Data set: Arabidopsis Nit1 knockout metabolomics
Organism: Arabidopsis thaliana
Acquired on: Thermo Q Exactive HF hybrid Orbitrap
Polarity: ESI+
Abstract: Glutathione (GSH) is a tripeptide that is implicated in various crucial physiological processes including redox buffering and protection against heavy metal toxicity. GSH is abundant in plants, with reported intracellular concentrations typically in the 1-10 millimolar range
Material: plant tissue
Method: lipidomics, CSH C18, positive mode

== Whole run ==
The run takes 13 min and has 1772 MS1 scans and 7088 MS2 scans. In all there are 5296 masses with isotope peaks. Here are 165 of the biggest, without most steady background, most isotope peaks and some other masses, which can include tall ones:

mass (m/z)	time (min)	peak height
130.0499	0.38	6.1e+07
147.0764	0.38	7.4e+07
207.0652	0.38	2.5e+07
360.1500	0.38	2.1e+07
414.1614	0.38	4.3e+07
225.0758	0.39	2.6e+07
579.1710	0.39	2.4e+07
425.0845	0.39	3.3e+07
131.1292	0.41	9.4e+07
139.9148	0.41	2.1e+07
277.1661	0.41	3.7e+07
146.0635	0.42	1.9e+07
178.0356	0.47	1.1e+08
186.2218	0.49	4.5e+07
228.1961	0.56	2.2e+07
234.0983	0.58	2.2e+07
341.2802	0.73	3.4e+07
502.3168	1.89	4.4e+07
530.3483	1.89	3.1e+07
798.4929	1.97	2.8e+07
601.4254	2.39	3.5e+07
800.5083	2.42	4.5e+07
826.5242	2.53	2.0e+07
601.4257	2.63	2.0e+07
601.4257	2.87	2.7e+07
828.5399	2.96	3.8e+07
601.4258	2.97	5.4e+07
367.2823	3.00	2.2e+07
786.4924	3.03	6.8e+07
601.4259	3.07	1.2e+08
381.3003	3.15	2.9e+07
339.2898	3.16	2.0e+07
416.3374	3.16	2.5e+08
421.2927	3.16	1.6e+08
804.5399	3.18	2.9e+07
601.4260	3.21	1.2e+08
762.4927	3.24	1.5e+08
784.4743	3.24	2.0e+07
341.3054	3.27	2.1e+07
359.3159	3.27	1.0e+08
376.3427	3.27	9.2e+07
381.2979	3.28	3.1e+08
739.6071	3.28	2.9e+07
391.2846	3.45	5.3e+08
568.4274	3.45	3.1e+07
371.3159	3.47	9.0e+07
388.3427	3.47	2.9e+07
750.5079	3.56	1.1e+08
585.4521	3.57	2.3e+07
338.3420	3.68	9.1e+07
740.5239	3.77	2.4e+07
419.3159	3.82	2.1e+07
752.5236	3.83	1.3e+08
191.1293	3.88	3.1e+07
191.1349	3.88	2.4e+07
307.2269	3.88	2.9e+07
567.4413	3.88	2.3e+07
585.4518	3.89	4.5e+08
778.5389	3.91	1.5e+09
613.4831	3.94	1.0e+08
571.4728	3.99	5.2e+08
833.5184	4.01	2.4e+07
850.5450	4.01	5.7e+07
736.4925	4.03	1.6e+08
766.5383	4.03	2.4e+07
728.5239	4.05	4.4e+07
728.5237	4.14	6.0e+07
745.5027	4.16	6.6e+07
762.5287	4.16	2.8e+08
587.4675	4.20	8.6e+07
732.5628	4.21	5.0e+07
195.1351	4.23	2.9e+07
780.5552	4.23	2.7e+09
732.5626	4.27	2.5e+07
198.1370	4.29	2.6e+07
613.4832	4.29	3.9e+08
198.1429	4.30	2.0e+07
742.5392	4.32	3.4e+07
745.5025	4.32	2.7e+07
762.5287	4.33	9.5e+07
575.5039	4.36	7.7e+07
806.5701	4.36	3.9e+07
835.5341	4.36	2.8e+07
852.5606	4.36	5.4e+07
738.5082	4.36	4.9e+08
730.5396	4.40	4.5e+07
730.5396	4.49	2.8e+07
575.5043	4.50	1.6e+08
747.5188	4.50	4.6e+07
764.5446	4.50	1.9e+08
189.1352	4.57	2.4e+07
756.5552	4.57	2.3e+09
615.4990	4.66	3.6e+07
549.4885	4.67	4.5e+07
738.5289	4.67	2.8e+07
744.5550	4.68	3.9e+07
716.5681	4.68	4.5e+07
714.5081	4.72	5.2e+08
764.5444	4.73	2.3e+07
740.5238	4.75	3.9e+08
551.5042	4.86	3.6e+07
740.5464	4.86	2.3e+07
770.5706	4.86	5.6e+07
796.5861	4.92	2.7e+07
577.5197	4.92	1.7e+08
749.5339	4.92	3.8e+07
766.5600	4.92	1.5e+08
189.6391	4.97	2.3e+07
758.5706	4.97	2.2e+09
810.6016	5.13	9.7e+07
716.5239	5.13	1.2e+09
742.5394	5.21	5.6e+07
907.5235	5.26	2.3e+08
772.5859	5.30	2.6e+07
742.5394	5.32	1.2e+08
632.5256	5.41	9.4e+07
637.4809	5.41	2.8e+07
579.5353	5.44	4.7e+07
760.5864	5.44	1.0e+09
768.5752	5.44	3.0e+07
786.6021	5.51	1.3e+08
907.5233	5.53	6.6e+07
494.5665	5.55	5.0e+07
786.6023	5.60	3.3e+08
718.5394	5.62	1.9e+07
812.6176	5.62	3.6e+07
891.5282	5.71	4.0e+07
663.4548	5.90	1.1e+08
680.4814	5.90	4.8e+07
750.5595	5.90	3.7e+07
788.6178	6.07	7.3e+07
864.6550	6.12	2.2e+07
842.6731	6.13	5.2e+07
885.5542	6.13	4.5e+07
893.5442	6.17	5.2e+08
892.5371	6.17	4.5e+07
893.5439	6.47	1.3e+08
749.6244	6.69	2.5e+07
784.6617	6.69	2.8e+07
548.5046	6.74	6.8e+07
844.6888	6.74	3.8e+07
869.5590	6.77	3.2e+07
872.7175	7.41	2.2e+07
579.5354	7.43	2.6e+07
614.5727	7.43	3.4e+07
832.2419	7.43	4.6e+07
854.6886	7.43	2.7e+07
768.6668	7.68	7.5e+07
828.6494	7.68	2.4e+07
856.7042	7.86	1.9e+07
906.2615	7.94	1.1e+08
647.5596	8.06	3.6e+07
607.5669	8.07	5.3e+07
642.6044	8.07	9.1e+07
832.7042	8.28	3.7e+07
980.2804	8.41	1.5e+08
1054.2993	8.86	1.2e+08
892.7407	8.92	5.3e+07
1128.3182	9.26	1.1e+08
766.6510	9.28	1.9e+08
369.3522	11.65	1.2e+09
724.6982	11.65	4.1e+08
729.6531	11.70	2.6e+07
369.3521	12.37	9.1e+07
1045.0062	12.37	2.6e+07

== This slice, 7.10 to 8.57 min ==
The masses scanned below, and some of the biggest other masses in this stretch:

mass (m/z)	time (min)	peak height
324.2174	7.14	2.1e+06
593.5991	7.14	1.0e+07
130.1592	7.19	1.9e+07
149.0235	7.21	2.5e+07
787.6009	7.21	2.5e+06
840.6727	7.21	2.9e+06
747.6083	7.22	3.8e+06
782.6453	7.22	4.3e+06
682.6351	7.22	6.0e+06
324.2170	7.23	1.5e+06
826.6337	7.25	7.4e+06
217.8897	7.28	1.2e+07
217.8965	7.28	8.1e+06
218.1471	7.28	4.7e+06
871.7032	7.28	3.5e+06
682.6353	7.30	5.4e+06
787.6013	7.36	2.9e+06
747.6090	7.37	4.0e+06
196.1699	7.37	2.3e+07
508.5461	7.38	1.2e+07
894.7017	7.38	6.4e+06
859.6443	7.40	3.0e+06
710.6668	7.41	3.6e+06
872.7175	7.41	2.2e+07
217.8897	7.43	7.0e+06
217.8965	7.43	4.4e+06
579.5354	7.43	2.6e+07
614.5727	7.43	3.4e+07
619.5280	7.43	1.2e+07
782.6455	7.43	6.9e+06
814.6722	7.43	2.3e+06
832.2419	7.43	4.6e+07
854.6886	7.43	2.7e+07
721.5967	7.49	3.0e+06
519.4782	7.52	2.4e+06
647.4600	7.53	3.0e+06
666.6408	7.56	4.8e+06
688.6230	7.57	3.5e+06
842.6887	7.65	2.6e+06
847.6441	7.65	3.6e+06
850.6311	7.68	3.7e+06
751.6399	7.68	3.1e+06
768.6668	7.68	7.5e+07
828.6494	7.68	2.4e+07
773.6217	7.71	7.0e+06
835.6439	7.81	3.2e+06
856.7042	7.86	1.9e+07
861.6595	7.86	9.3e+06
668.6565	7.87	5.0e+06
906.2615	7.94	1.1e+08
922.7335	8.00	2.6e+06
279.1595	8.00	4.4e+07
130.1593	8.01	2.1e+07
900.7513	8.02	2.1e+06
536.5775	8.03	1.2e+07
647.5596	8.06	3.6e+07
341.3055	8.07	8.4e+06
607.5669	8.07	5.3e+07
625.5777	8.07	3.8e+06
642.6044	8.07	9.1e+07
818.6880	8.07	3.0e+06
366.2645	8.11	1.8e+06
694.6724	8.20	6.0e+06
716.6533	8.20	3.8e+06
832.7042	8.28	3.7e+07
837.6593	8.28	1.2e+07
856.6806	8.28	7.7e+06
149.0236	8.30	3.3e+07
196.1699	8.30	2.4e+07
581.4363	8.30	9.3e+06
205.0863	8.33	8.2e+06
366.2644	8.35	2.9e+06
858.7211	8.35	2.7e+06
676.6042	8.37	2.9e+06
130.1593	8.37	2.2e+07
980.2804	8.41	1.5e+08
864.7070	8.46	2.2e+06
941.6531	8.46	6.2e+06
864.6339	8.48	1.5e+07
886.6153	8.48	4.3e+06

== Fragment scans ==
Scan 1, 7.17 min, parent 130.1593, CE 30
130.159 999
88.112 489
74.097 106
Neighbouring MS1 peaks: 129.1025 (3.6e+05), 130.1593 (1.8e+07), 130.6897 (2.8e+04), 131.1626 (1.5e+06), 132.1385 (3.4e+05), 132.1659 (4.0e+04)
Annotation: Ion formula C8H20N+; adduct and structure open. Estimated probability 1.00.
Fragment ions:
  m/z 74.097 C4H12N+ (loss of C4H8)
  m/z 88.112 C5H14N+ (loss of C3H6)
  m/z 130.159 C8H20N+ (precursor)

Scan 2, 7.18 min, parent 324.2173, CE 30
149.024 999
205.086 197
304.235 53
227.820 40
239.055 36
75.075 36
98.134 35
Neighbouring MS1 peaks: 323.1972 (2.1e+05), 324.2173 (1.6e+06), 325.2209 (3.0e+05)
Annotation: Ion formula C18H30NO4+; adduct and structure open. Estimated probability 0.98.
Fragment ions:
  m/z 149.024 C8H5O3+

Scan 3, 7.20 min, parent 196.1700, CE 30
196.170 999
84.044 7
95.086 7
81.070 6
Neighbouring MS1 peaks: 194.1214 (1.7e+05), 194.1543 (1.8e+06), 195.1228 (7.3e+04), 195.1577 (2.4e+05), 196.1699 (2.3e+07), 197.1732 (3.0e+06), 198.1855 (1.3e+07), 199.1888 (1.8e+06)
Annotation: Ion formula C12H22NO+; adduct and structure open. Estimated probability 1.00.
Fragment ions:
  m/z 81.070 C6H9+ (loss of C6H13NO)
  m/z 84.044 C4H6NO+ (loss of C8H16)
  m/z 95.086 C7H11+ (loss of C5H11NO)
  m/z 196.170 C12H22NO+ (precursor)

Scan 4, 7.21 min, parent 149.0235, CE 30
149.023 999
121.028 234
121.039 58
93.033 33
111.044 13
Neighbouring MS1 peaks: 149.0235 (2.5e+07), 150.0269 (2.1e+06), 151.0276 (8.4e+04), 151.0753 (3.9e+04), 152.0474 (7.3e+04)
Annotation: Ion formula C8H5O3+; adduct and structure open. Estimated probability 1.00.
Fragment ions:
  m/z 93.033 C6H5O+ (loss of C2O2)
  m/z 121.028 C7H5O2+ (loss of CO)
  m/z 149.023 C8H5O3+ (precursor)

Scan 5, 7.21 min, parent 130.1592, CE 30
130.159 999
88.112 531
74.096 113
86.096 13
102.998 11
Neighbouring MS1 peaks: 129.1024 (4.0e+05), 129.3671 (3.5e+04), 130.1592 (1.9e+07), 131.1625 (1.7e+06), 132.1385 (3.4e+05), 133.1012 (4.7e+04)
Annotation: Ion formula C8H20N+; adduct and structure open. Estimated probability 1.00. Class: Organonitrogen compounds.
Fragment ions:
  m/z 74.096 C4H12N+ (loss of C4H8)
  m/z 88.112 C5H14N+ (loss of C3H6)
  m/z 130.159 C8H20N+ (precursor)

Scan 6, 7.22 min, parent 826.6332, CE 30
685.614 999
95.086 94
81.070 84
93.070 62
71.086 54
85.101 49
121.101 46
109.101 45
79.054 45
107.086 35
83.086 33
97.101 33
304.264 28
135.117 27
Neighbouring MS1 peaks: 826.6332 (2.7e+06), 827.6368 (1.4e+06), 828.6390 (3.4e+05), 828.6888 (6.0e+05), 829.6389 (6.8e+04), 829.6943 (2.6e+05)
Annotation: phosphatidylethanolamine; PE 42:3; C47H88NO8P; [M+H]+. Only the total of carbons and double bonds is known.
Fragment ions:
  m/z 71.086 C5H11+
  m/z 79.054 C6H7+
  m/z 81.070 C6H9+
  m/z 85.101 C6H13+
  m/z 93.070 C7H9+
  m/z 95.086 C7H11+
  m/z 109.101 C8H13+
  m/z 121.101 C9H13+
  m/z 685.614 C45H81O4+ (loss of C2H8NO4P)

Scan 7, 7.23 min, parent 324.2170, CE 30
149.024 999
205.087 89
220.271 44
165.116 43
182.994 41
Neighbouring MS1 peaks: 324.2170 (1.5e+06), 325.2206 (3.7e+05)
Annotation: Ion formula C18H30NO4+; adduct and structure open. Estimated probability 0.92.
Chance of each structure for C18H26O4 [M+NH4]+:
  Dipentyl phthalate, CCCCCOC(=O)c1ccccc1C(=O)OCCCCC 10%
  other 90%
Fragment ions:
  m/z 149.024 C8H5O3+

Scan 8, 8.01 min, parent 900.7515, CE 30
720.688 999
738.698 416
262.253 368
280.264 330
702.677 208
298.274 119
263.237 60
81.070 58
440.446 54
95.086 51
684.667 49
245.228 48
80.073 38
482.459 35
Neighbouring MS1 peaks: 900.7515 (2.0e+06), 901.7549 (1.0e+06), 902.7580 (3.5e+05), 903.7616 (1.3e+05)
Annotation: Tentatively the lipid HexCer 46:1;O4 (C52H101NO10, [M+H]+). Estimated probability 0.69.
Fragment ions:
  m/z 81.070 C6H9+
  m/z 95.086 C7H11+
  m/z 245.228 C18H29+
  m/z 262.253 C18H32N+
  m/z 263.237 C18H31O+
  m/z 280.264 C18H34NO+
  m/z 298.274 C18H36NO2+
  m/z 440.446 C28H58NO2+
  m/z 702.677 C46H88NO3+ (loss of C6H14O7)
  m/z 720.688 C46H90NO4+ (loss of C6H12O6)
  m/z 738.698 C46H92NO5+ (loss of C6H10O5)

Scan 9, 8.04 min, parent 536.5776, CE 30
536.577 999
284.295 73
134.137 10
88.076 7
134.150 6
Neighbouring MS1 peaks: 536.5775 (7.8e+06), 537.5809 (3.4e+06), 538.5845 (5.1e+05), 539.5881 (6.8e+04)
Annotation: Best ion formula, uncertain: C36H74NO+. Estimated probability 0.83. Class: Fatty Acyls.
Fragment ions:
  m/z 88.076 C4H10NO+
  m/z 284.295 C18H38NO+
  m/z 536.577 C36H74NO+ (precursor)

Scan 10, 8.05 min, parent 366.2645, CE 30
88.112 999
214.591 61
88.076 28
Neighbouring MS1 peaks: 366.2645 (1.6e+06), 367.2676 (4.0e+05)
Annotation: Best ion formula, uncertain: C21H36NO4+. Estimated probability 0.79.
Fragment ions:
  m/z 88.112 C5H14N+

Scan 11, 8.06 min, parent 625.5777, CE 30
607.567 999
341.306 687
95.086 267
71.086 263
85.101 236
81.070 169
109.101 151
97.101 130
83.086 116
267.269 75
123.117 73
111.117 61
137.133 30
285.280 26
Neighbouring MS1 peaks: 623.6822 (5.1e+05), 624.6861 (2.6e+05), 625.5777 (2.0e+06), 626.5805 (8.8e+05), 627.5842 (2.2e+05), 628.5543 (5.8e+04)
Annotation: [M+H]+ of C39H76O5. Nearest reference: DG 18:0_18:0; the fit is partial. Branching and the place of the chain on the backbone are not determined.
Fragment ions:
  m/z 71.086 C5H11+
  m/z 81.070 C6H9+
  m/z 83.086 C6H11+
  m/z 85.101 C6H13+
  m/z 95.086 C7H11+
  m/z 97.101 C7H13+
  m/z 109.101 C8H13+
  m/z 111.117 C8H15+
  m/z 123.117 C9H15+
  m/z 137.133 C10H17+
  m/z 267.269 C18H35O+
  m/z 607.567 C39H75O4+ (loss of H2O)

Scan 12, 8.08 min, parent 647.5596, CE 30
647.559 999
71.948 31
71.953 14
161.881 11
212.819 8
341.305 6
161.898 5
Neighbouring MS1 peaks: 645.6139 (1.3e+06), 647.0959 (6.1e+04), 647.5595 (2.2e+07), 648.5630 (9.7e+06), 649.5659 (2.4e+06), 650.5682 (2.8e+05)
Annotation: Comes out with scan 11, and together they fit one molecule, C39H76O5, as [M+H]+ there and [M+Na]+ here. That would make the ion C39H76NaO5+.

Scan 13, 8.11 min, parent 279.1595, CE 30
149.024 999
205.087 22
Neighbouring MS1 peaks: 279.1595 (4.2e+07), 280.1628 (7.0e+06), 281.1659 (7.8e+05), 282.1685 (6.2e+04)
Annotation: Tentatively Dibutyl phthalate, CCCCOC(=O)c1ccccc1C(=O)OCCCC or a related isomer (C16H22O4, [M+H]+). Estimated probability 0.64.
Chance of each structure for C16H22O4 [M+H]+:
  Dibutyl phthalate, CCCCOC(=O)c1ccccc1C(=O)OCCCC 48%
  Diisobutyl phthalate, CC(C)COC(=O)c1ccccc1C(=O)OCC(C)C 7%
  Octyl hydrogen phthalate, CCCCCCCCOC(=O)c1ccccc1C(=O)O 5%
  MEHP, CCCCC(CC)COC(=O)c1ccccc1C(=O)O 4%
  other 36%
Fragment ions:
  m/z 149.024 C8H5O3+ (loss of C8H18O)

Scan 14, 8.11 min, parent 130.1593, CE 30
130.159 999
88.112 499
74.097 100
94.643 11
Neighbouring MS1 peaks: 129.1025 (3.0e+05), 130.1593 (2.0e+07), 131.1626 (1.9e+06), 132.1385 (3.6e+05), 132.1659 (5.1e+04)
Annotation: Ion formula C8H20N+; adduct and structure open. Estimated probability 1.00. Class: Organonitrogen compounds.
Fragment ions:
  m/z 74.097 C4H12N+ (loss of C4H8)
  m/z 88.112 C5H14N+ (loss of C3H6)
  m/z 130.159 C8H20N+ (precursor)

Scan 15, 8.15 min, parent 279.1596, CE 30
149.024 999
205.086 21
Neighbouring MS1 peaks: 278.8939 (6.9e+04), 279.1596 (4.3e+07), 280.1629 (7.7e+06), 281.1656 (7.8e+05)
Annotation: Tentatively Dibutyl phthalate, CCCCOC(=O)c1ccccc1C(=O)OCCCC or a related isomer (C16H22O4, [M+H]+). Estimated probability 0.64. Class: Benzene and substituted derivatives.
Chance of each structure for C16H22O4 [M+H]+:
  Dibutyl phthalate, CCCCOC(=O)c1ccccc1C(=O)OCCCC 47%
  Diisobutyl phthalate, CC(C)COC(=O)c1ccccc1C(=O)OCC(C)C 7%
  Octyl hydrogen phthalate, CCCCCCCCOC(=O)c1ccccc1C(=O)O 6%
  MEHP, CCCCC(CC)COC(=O)c1ccccc1C(=O)O 4%
  other 36%
Fragment ions:
  m/z 149.024 C8H5O3+ (loss of C8H18O)

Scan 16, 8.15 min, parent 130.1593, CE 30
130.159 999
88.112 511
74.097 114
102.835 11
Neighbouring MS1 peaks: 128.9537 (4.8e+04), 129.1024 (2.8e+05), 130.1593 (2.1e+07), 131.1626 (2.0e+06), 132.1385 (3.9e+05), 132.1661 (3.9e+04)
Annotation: Ion formula C8H20N+; adduct and structure open. Estimated probability 1.00.
Fragment ions:
  m/z 74.097 C4H12N+ (loss of C4H8)
  m/z 88.112 C5H14N+ (loss of C3H6)
  m/z 130.159 C8H20N+ (precursor)

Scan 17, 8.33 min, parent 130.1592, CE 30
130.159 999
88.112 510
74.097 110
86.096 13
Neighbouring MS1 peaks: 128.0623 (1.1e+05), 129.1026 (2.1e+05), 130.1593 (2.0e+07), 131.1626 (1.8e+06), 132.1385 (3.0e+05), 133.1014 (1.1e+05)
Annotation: Ion formula C8H20N+; adduct and structure open. Estimated probability 1.00. Class: Organonitrogen compounds.
Fragment ions:
  m/z 74.097 C4H12N+ (loss of C4H8)
  m/z 88.112 C5H14N+ (loss of C3H6)
  m/z 130.159 C8H20N+ (precursor)

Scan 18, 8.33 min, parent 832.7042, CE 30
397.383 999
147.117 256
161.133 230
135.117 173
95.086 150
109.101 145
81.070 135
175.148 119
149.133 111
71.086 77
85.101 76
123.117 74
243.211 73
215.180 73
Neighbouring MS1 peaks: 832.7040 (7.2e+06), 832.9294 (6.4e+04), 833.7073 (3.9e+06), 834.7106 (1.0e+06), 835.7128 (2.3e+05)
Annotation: Level 3: C51H90O7 | [M+NH4]+ | Sitoindoside I or isomer | CCCCCCCCCCCCCCCC(=O)OCC1OC(OC2CCC3(C)C(=CCC4C3CCC3(C)C(C(C)CCC(CC)C(C)C)CCC43)C2)C(O)C(O)C1O Chain isomers are possible.
Fragment ions:
  m/z 81.070 C6H9+
  m/z 85.101 C6H13+
  m/z 95.086 C7H11+
  m/z 109.101 C8H13+
  m/z 135.117 C10H15+
  m/z 147.117 C11H15+
  m/z 149.133 C11H17+
  m/z 161.133 C12H17+
  m/z 175.148 C13H19+
  m/z 215.180 C16H23+
  m/z 243.211 C18H27+
  m/z 397.383 C29H49+

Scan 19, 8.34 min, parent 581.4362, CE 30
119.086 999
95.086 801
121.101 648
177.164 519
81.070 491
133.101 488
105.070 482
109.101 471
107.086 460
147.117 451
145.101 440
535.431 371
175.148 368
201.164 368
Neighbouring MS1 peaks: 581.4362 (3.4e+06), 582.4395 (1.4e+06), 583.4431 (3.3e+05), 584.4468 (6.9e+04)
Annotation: C41H57O2+; most likely C41H56O2 as [M+H]+. No structure assigned. Estimated probability 0.72.
Fragment ions:
  m/z 81.070 C6H9+
  m/z 95.086 C7H11+
  m/z 105.070 C8H9+
  m/z 107.086 C8H11+
  m/z 109.101 C8H13+
  m/z 119.086 C9H11+
  m/z 121.101 C9H13+
  m/z 133.101 C10H13+
  m/z 145.101 C11H13+
  m/z 147.117 C11H15+
  m/z 175.148 C13H19+
  m/z 177.164 C13H21+
  m/z 201.164 C15H21+
  m/z 535.431 C40H55+ (loss of CH2O2)

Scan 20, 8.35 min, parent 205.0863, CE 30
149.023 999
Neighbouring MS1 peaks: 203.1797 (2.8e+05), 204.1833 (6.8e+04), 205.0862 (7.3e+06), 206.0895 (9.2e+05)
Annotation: Ion formula C12H13O3+; adduct and structure open. Estimated probability 0.96.
Fragment ions:
  m/z 149.023 C8H5O3+ (loss of C4H8)

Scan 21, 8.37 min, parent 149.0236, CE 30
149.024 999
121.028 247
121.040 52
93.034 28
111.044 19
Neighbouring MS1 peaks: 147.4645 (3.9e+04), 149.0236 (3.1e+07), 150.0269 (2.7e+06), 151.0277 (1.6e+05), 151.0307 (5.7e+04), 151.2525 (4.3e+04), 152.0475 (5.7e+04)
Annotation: Ion formula C8H5O3+; adduct and structure open. Estimated probability 1.00.
Fragment ions:
  m/z 93.034 C6H5O+ (loss of C2O2)
  m/z 121.028 C7H5O2+ (loss of CO)
  m/z 149.024 C8H5O3+ (precursor)

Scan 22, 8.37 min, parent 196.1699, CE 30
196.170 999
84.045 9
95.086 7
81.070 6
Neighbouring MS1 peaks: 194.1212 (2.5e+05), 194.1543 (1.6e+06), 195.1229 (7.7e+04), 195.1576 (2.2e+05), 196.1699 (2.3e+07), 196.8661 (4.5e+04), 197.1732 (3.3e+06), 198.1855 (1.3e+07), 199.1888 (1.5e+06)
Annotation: Ion formula C12H22NO+; adduct and structure open. Estimated probability 1.00.
Fragment ions:
  m/z 81.070 C6H9+ (loss of C6H13NO)
  m/z 84.045 C4H6NO+ (loss of C8H16)
  m/z 95.086 C7H11+ (loss of C5H11NO)
  m/z 196.170 C12H22NO+ (precursor)

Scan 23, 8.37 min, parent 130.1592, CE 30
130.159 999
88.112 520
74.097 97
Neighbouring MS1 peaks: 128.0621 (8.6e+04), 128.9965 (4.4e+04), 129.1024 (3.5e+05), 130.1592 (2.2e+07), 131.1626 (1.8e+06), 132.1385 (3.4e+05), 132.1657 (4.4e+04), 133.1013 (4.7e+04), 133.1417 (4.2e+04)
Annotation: Ion formula C8H20N+; adduct and structure open. Estimated probability 1.00. Class: Organonitrogen compounds.
Fragment ions:
  m/z 74.097 C4H12N+ (loss of C4H8)
  m/z 88.112 C5H14N+ (loss of C3H6)
  m/z 130.159 C8H20N+ (precursor)

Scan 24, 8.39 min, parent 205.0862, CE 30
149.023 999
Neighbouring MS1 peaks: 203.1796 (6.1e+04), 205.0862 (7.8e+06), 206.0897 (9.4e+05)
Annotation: Ion formula C12H13O3+; adduct and structure open. May be an in-source fragment. Estimated probability 0.97.
Fragment ions:
  m/z 149.023 C8H5O3+ (loss of C4H8)

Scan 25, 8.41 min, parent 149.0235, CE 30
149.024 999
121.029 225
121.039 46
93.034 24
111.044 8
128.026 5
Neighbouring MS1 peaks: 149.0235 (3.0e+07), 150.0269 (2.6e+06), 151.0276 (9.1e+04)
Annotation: Ion formula C8H5O3+; adduct and structure open. Estimated probability 1.00.
Fragment ions:
  m/z 93.034 C6H5O+ (loss of C2O2)
  m/z 121.029 C7H5O2+ (loss of CO)
  m/z 149.024 C8H5O3+ (precursor)

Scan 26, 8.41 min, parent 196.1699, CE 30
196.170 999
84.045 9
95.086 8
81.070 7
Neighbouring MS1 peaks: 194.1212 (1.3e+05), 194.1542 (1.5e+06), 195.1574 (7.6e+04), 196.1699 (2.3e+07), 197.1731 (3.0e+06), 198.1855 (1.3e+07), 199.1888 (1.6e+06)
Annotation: Ion formula C12H22NO+; adduct and structure open. Estimated probability 1.00.
Fragment ions:
  m/z 81.070 C6H9+ (loss of C6H13NO)
  m/z 84.045 C4H6NO+ (loss of C8H16)
  m/z 95.086 C7H11+ (loss of C5H11NO)
  m/z 196.170 C12H22NO+ (precursor)

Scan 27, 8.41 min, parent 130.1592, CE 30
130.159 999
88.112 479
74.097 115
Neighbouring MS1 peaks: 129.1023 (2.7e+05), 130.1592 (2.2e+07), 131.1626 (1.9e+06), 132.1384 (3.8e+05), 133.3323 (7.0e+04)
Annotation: Ion formula C8H20N+; adduct and structure open. Estimated probability 1.00.
Fragment ions:
  m/z 74.097 C4H12N+ (loss of C4H8)
  m/z 88.112 C5H14N+ (loss of C3H6)
  m/z 130.159 C8H20N+ (precursor)

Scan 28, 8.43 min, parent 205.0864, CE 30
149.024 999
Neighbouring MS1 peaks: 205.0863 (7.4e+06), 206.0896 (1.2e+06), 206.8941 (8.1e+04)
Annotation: Ion formula C12H13O3+; adduct and structure open. May be an in-source fragment. Estimated probability 0.97.
Fragment ions:
  m/z 149.024 C8H5O3+ (loss of C4H8)

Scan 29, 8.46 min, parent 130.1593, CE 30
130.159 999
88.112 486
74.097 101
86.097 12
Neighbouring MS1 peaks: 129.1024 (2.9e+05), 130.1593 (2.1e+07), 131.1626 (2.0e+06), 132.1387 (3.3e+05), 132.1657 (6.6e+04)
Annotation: Ion formula C8H20N+; adduct and structure open. Estimated probability 1.00.
Fragment ions:
  m/z 74.097 C4H12N+ (loss of C4H8)
  m/z 88.112 C5H14N+ (loss of C3H6)
  m/z 130.159 C8H20N+ (precursor)

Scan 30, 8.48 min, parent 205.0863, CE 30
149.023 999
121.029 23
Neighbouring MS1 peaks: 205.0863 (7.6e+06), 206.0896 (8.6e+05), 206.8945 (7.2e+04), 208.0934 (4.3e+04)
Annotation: Ion formula C12H13O3+; adduct and structure open. May be an in-source fragment. Estimated probability 0.97.
Fragment ions:
  m/z 149.023 C8H5O3+ (loss of C4H8)

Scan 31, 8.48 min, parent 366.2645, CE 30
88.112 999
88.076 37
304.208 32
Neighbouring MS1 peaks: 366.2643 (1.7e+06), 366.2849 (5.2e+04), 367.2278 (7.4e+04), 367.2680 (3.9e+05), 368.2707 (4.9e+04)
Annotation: Best ion formula, uncertain: C21H36NO4+. Estimated probability 0.68.
Fragment ions:
  m/z 88.112 C5H14N+

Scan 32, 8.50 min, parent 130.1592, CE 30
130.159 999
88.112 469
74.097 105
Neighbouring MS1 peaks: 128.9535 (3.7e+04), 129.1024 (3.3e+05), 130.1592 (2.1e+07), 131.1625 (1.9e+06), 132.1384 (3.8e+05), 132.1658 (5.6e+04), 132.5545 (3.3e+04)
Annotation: Ion formula C8H20N+; adduct and structure open. Estimated probability 1.00.
Fragment ions:
  m/z 74.097 C4H12N+ (loss of C4H8)
  m/z 88.112 C5H14N+ (loss of C3H6)
  m/z 130.159 C8H20N+ (precursor)

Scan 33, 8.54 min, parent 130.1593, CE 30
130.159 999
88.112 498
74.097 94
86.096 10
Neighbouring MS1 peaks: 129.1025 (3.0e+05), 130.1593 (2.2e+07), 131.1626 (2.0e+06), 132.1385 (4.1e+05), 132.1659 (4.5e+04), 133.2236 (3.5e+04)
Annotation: Ion formula C8H20N+; adduct and structure open. Estimated probability 1.00. Class: Organonitrogen compounds.
Fragment ions:
  m/z 74.097 C4H12N+ (loss of C4H8)
  m/z 88.112 C5H14N+ (loss of C3H6)
  m/z 130.159 C8H20N+ (precursor)

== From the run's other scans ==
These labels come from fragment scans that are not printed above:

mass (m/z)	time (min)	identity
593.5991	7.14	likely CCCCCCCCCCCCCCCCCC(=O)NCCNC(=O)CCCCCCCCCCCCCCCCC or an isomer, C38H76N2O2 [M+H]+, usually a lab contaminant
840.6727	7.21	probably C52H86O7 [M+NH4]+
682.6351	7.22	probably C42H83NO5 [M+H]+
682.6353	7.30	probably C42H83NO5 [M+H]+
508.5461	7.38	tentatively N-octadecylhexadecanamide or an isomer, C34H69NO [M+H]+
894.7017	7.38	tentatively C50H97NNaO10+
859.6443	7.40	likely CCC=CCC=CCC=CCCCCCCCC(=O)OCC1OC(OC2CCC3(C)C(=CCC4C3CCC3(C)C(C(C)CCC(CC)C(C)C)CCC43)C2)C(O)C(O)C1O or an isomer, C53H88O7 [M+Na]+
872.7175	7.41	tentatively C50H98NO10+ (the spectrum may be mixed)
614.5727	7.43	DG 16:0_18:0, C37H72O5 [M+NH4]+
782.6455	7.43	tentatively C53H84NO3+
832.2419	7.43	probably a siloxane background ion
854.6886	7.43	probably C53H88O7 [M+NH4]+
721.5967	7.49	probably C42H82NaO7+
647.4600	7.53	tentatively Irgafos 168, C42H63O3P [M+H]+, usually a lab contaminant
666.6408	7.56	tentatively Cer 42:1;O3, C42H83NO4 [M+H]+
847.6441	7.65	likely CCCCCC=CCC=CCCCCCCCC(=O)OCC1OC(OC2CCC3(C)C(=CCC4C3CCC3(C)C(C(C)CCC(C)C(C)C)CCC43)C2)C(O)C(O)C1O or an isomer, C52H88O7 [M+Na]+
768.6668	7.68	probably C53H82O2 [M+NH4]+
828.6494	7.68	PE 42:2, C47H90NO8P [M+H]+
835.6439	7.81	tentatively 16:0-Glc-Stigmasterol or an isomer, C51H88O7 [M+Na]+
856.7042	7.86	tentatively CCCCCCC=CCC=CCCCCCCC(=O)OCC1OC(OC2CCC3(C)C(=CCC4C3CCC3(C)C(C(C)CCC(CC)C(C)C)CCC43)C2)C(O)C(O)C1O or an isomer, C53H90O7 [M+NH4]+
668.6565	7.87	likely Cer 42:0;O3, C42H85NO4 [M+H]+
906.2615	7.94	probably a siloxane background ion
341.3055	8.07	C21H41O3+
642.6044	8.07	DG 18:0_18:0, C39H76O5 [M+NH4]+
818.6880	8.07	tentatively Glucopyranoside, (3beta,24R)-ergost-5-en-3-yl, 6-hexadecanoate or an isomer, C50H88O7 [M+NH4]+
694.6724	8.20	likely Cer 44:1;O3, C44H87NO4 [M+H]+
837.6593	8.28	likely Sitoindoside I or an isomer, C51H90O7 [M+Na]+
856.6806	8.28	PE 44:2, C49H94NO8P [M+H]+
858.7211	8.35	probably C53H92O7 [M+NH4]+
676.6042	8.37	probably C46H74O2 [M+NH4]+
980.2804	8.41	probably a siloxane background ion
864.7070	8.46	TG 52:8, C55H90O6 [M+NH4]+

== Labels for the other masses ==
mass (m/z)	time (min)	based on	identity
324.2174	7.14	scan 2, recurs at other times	C18H30NO4+ (perhaps background, or a peak's tail)
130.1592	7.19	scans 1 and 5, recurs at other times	C8H20N+ (perhaps background, or a peak's tail)
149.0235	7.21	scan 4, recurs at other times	C8H5O3+ (perhaps background, or a peak's tail)
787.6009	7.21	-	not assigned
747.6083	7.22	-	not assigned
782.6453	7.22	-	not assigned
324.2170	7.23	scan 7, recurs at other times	C18H30NO4+ (perhaps background, or a peak's tail)
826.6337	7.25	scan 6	PE 42:3, C47H88NO8P [M+H]+
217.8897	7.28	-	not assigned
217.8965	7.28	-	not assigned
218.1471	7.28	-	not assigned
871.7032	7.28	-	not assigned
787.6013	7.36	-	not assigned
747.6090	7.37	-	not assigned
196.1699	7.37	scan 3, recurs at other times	C12H22NO+ (perhaps background, or a peak's tail)
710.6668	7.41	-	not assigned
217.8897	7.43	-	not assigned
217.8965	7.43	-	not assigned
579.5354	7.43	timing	probably [M+H-H2O]+ of the molecule that gives 614.5727 (DG 16:0_18:0)
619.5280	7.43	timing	probably [M+Na]+ of the molecule that gives 614.5727 (DG 16:0_18:0)
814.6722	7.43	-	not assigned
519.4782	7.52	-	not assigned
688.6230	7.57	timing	probably [M+Na]+ of the molecule that gives 666.6408 (tentatively Cer 42:1;O3)
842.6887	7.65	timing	probably [M+NH4]+ of the molecule that gives 847.6441 (C52H88O7)
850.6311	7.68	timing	probably [M+Na]+ of the molecule that gives 828.6494 (PE 42:2)
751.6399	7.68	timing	probably [M+H]+ of the molecule that gives 768.6668 (C53H82O2)
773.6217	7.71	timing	probably [M+Na]+ of the molecule that gives 768.6668 (C53H82O2)
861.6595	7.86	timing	probably [M+Na]+ of the molecule that gives 856.7042 (C53H90O7)
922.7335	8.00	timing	probably [M+Na]+ of the molecule that gives 900.7513 (tentatively HexCer 46:1;O4)
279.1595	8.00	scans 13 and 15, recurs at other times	tentatively Dibutyl phthalate or an isomer, C16H22O4 [M+H]+, usually a lab contaminant (perhaps background, or a peak's tail)
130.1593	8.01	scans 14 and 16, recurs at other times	C8H20N+ (perhaps background, or a peak's tail)
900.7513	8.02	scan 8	tentatively HexCer 46:1;O4, C52H101NO10 [M+H]+
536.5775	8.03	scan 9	tentatively C36H74NO+
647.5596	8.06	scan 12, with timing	probably [M+Na]+ of the molecule that gives 642.6044 (DG 18:0_18:0)
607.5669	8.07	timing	probably [M+H-H2O]+ of the molecule that gives 642.6044 (DG 18:0_18:0)
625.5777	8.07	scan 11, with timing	probably [M+H]+ of the molecule that gives 642.6044 (DG 18:0_18:0)
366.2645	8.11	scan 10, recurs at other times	tentatively C21H36NO4+ (perhaps background, or a peak's tail)
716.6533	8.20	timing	probably [M+Na]+ of the molecule that gives 694.6724 (likely Cer 44:1;O3)
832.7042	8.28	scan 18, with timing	probably [M+NH4]+ of the molecule that gives 837.6593 (likely Sitoindoside I or an isomer)
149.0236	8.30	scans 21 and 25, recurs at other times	C8H5O3+ (perhaps background, or a peak's tail)
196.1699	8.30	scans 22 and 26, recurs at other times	C12H22NO+ (perhaps background, or a peak's tail)
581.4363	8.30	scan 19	probably C41H56O2 [M+H]+
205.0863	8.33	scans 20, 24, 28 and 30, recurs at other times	C12H13O3+ (perhaps background, or a peak's tail)
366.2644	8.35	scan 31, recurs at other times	tentatively C21H36NO4+ (perhaps background, or a peak's tail)
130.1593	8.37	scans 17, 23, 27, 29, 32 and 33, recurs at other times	C8H20N+ (perhaps background, or a peak's tail)
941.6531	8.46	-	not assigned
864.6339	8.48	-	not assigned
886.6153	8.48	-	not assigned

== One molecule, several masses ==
- At 7.43 min, 3 masses probably come from one molecule, DG 16:0_18:0 (C37H72O5): 614.5727 [M+NH4]+, 619.5280 [M+Na]+ and 579.5354 [M+H-H2O]+.
- At 7.56 min, 2 masses probably come from one molecule, tentatively Cer 42:1;O3 (C42H83NO4): 666.6408 [M+H]+ and 688.6230 [M+Na]+.
- At 7.65 min, 2 masses probably come from one molecule, likely CCCCCC=CCC=CCCCCCCCC(=O)OCC1OC(OC2CCC3(C)C(=CCC4C3CCC3(C)C(C(C)CCC(C)C(C)C)CCC43)C2)C(O)C(O)C1O or an isomer (C52H88O7): 847.6441 [M+Na]+ and 842.6887 [M+NH4]+.
- At 7.68 min, 2 masses probably come from one molecule, PE 42:2 (C47H90NO8P): 828.6494 [M+H]+ and 850.6311 [M+Na]+.
- At 7.68 min, 3 masses probably come from one molecule, C53H82O2: 768.6668 [M+NH4]+, 751.6399 [M+H]+ and 773.6217 [M+Na]+.
- At 7.86 min, 2 masses probably come from one molecule, tentatively CCCCCCC=CCC=CCCCCCCC(=O)OCC1OC(OC2CCC3(C)C(=CCC4C3CCC3(C)C(C(C)CCC(CC)C(C)C)CCC43)C2)C(O)C(O)C1O or an isomer (C53H90O7): 856.7042 [M+NH4]+ and 861.6595 [M+Na]+.
- At 8.02 min, 2 masses probably come from one molecule, tentatively HexCer 46:1;O4 (C52H101NO10): 900.7513 [M+H]+ and 922.7335 [M+Na]+.
- At 8.07 min, 4 masses probably come from one molecule, DG 18:0_18:0 (C39H76O5): 642.6044 [M+NH4]+, 625.5777 [M+H]+, 647.5596 [M+Na]+ and 607.5669 [M+H-H2O]+.
- At 8.20 min, 2 masses probably come from one molecule, likely Cer 44:1;O3 (C44H87NO4): 694.6724 [M+H]+ and 716.6533 [M+Na]+.
- At 8.28 min, 2 masses probably come from one molecule, likely Sitoindoside I or an isomer (C51H90O7): 837.6593 [M+Na]+ and 832.7042 [M+NH4]+.